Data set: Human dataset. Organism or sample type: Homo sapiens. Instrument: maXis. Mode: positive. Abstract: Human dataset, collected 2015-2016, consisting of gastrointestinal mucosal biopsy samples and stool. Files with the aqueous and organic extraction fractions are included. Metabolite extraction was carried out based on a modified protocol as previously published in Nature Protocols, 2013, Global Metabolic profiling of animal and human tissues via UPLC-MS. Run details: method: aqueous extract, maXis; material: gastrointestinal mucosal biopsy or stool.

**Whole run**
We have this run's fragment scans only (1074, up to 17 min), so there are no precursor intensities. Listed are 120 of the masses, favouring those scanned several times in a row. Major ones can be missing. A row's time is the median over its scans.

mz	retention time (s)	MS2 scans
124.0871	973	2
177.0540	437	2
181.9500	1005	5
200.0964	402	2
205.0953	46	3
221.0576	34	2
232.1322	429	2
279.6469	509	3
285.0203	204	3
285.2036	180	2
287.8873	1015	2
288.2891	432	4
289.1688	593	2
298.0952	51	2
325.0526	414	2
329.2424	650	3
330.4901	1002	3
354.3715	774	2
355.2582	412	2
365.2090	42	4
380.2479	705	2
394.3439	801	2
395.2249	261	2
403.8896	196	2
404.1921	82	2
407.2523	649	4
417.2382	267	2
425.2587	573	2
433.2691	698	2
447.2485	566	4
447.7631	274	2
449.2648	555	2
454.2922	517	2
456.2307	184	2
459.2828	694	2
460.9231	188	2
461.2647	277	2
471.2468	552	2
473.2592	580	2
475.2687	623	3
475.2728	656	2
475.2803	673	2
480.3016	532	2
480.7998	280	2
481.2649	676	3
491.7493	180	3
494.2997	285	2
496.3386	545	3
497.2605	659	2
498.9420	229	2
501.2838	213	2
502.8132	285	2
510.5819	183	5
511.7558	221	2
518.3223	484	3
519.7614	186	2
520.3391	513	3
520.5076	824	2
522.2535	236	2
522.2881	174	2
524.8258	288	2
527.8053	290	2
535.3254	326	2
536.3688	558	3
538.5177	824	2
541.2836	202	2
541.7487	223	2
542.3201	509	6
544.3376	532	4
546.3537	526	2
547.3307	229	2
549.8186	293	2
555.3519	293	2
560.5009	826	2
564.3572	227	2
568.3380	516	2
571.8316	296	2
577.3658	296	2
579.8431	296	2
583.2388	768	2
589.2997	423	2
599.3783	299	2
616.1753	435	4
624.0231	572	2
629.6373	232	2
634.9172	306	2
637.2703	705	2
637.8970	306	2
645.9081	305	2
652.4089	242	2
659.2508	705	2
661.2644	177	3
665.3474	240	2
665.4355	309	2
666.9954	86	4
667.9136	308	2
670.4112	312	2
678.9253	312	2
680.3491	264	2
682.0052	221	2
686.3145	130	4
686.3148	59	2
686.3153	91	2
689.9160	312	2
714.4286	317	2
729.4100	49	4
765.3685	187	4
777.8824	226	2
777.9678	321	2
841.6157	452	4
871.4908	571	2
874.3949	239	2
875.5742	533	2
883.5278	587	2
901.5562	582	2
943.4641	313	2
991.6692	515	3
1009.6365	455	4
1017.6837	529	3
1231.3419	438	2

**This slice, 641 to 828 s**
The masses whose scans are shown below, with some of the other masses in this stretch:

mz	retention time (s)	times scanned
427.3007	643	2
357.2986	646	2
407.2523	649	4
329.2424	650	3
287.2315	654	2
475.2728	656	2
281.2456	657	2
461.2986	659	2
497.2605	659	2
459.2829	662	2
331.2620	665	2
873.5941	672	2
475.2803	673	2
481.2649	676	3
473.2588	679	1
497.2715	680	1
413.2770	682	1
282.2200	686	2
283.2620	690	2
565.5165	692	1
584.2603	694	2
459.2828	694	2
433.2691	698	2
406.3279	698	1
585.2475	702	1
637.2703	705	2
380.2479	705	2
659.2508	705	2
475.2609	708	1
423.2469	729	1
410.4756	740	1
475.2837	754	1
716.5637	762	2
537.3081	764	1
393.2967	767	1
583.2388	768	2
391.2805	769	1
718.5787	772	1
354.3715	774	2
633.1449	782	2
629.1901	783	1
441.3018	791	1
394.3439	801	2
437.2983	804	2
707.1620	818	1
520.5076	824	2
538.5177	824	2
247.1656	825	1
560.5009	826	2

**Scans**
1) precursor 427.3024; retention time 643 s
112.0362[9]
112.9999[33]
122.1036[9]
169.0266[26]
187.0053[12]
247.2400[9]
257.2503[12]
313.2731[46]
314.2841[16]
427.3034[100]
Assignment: Neutral losses: C6H12O6 to 247.2400.

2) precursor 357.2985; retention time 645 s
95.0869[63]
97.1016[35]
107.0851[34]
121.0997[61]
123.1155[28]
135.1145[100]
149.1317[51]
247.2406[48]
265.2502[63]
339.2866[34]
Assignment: The ion is C21H41O4+.
Fragment ions:
- m/z 339.2866 C21H39O3+ (H2O lost)
- m/z 265.2502 C18H33O+ (C3H8O3 lost)
- m/z 247.2406 C18H31+
- m/z 149.1317 C11H17+
- m/z 123.1155 C9H15+
- m/z 121.0997 C9H13+
- m/z 107.0851 C8H11+
- m/z 97.1016 C7H13+

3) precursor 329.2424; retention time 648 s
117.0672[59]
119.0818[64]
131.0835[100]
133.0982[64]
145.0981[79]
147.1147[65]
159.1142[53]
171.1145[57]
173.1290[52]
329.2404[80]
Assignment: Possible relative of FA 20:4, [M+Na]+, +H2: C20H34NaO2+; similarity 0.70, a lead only. Ranked ion formulas (unconfirmed): C20H34NaO2+ 0.25.

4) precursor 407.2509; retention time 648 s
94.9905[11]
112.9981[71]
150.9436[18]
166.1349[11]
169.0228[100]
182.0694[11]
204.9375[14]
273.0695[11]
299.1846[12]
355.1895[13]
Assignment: By mass alone: 169.0228 C6H5N2O4+.

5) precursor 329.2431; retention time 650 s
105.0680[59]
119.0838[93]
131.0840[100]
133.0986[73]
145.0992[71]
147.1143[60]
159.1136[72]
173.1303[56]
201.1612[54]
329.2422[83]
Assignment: Ion formula probably C20H34NaO2+. The call may need more than this one scan.

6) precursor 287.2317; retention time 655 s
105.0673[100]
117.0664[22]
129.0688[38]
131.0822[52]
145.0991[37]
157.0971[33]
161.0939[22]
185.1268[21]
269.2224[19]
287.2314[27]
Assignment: Neutral losses: H2O to 269.2224.

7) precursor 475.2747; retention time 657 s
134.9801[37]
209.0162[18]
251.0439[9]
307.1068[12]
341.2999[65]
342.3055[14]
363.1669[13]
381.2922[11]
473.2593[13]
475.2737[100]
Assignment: The ion is C22H45NaO7P+.

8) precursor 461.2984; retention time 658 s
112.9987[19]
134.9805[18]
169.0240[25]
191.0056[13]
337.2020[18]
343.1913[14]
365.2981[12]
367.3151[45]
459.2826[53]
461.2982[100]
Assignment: Ion formula probably C22H47NaO6P+. This ion alone may not settle the call.

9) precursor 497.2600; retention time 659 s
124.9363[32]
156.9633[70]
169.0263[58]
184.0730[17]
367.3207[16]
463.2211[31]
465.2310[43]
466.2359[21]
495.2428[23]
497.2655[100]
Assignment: Neutral losses: CH4O to 465.2310.

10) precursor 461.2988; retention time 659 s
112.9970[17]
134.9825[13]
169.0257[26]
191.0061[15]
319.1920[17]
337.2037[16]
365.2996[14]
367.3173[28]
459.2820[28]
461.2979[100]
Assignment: Ion formula probably C22H47NaO6P+. This ion alone may not settle the call.

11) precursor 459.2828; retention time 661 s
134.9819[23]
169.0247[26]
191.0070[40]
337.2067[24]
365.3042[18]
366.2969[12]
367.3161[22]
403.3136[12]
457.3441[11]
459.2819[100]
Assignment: Unknown.

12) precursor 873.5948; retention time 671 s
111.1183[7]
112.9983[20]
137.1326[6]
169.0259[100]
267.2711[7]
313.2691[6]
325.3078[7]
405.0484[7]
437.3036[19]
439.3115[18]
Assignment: By mass alone: 137.1326 C10H17+.

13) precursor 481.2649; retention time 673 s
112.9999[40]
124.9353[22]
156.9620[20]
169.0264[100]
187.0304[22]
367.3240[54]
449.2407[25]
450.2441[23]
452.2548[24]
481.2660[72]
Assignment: Neutral losses: CH4O to 449.2407.

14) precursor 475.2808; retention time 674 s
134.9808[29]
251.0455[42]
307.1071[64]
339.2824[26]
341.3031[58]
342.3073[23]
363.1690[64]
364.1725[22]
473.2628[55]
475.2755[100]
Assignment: The ion is C22H45NaO7P+. A better scan would help confirm this.

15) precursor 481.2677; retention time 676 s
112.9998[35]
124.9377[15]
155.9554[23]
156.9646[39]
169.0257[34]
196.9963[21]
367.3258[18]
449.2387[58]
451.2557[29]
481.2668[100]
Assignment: Neutral losses: CH2O to 451.2557, CH4O to 449.2387.

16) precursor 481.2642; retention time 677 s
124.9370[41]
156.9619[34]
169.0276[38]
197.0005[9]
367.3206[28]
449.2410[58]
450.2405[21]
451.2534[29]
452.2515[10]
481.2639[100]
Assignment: Neutral losses: CH2O to 451.2534.

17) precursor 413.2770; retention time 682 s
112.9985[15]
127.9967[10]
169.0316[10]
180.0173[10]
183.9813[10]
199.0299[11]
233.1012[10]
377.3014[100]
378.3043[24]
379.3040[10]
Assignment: Neutral losses: HCl to 377.3014.

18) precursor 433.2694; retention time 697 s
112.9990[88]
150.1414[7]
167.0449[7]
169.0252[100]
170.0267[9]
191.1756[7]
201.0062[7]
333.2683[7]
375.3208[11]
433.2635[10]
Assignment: Ion formula probably C22H42O6P+. A better scan would help confirm this.
Fragment ions:
- m/z 169.0252 C4H10O5P+
- m/z 167.0449 C5H12O4P+
- m/z 112.9990 CH6O4P+

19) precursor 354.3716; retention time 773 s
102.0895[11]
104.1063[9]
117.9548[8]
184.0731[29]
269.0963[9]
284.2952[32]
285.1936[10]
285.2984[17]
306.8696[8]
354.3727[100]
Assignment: By mass alone: 104.1063 C5H14NO+.

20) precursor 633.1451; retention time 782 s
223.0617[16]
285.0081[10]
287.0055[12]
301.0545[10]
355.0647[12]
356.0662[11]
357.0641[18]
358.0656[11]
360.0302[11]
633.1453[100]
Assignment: Ion formula probably C27H30NaO16+. A better scan would help confirm this.
Fragment ions:
- m/z 633.1453 precursor
- m/z 285.0081 C7H9O12+

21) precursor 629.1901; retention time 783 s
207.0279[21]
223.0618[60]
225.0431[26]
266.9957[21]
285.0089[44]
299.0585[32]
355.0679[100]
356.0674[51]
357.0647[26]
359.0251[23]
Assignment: Reads as siloxane background ion.

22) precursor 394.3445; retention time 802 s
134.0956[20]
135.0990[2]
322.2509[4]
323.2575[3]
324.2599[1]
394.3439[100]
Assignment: [M+H]+ of C28H43N; best candidate, uncertain: DODPA, CC(C)(C)CC(C)(C)c1ccc(Nc2ccc(C(C)(C)CC(C)(C)C)cc2)cc1. Likely class: Benzene and substituted derivatives.
Fragment ions:
- m/z 394.3439 precursor
- m/z 322.2509 C23H32N+ (C5H12 lost)
- m/z 134.0956 C9H12N+
Possible structures for C28H43N [M+H]+ (probability):
- DODPA, CC(C)(C)CC(C)(C)c1ccc(Nc2ccc(C(C)(C)CC(C)(C)C)cc2)cc1: 57%
- CCCCCC(C)(C)c1ccc(Nc2ccc(C(C)(C)CCCCC)cc2)cc1: 12%
- CCC(C)(C)C(C)(C)c1ccc(Nc2ccc(C(C)(C)C(C)(C)CC)cc2)cc1: 4%
- not listed: 27%

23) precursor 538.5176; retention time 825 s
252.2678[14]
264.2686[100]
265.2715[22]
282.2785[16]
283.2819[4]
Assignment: [M+H]+ of Cer 18:1;O2/16:0, C34H67NO3 (rule-based lipid annotation).
Fragment ions:
- m/z 282.2785 C18H36NO+
- m/z 264.2686 C18H34N+
- m/z 252.2678 C17H34N+

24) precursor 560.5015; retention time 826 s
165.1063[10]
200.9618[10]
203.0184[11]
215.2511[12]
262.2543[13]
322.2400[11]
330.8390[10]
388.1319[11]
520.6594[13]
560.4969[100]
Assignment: Elutes with scan 23, and the two masses fit one molecule, C34H67NO3, as [M+H]+ there and [M+Na]+ here. So this ion is probably C34H67NNaO3+.

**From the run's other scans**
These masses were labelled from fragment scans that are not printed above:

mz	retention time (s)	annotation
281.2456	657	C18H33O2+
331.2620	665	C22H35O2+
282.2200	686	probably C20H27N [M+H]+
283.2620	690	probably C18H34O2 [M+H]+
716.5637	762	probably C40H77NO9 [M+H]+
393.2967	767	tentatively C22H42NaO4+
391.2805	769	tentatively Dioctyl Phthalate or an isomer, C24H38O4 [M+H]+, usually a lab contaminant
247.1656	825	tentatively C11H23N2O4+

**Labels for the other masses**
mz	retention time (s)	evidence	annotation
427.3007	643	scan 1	no label
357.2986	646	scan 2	C21H41O4+
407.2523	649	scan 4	no label
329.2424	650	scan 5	tentatively C20H34NaO2+
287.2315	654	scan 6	no label
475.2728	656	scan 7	probably C22H45NaO7P+
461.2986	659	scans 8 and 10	tentatively C22H47NaO6P+
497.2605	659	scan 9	no label
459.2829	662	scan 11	no label
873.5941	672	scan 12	no label
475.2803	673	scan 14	probably C22H45NaO7P+
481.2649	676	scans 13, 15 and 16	no label
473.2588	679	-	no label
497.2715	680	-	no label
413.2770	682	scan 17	no label
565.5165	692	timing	probably [2M+H]+ of the molecule that gives 283.2620 (C18H34O2)
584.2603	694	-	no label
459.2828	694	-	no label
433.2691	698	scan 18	tentatively C22H42O6P+
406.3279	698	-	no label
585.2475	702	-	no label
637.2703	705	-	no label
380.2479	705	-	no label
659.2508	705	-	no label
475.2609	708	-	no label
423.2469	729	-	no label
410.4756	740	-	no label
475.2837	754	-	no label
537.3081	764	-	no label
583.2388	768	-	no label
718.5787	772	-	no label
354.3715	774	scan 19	no label
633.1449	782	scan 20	tentatively C27H30NaO16+
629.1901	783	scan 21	probably a siloxane background ion
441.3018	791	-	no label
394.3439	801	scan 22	tentatively DODPA, C28H43N [M+H]+, usually a lab contaminant
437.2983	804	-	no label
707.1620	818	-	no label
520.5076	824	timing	probably [M+H-H2O]+ of the molecule that gives 538.5177 (Cer 18:1;O2/16:0)
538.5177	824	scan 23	Cer 18:1;O2/16:0, C34H67NO3 [M+H]+
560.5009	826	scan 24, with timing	probably [M+Na]+ of the molecule that gives 538.5177 (Cer 18:1;O2/16:0)

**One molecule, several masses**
- At 690 s, 2 masses probably come from one molecule, C18H34O2: 283.2620 [M+H]+ and 565.5165 [2M+H]+.
- At 824 s, 3 masses probably come from one molecule, Cer 18:1;O2/16:0 (C34H67NO3): 538.5177 [M+H]+, 560.5009 [M+Na]+ and 520.5076 [M+H-H2O]+.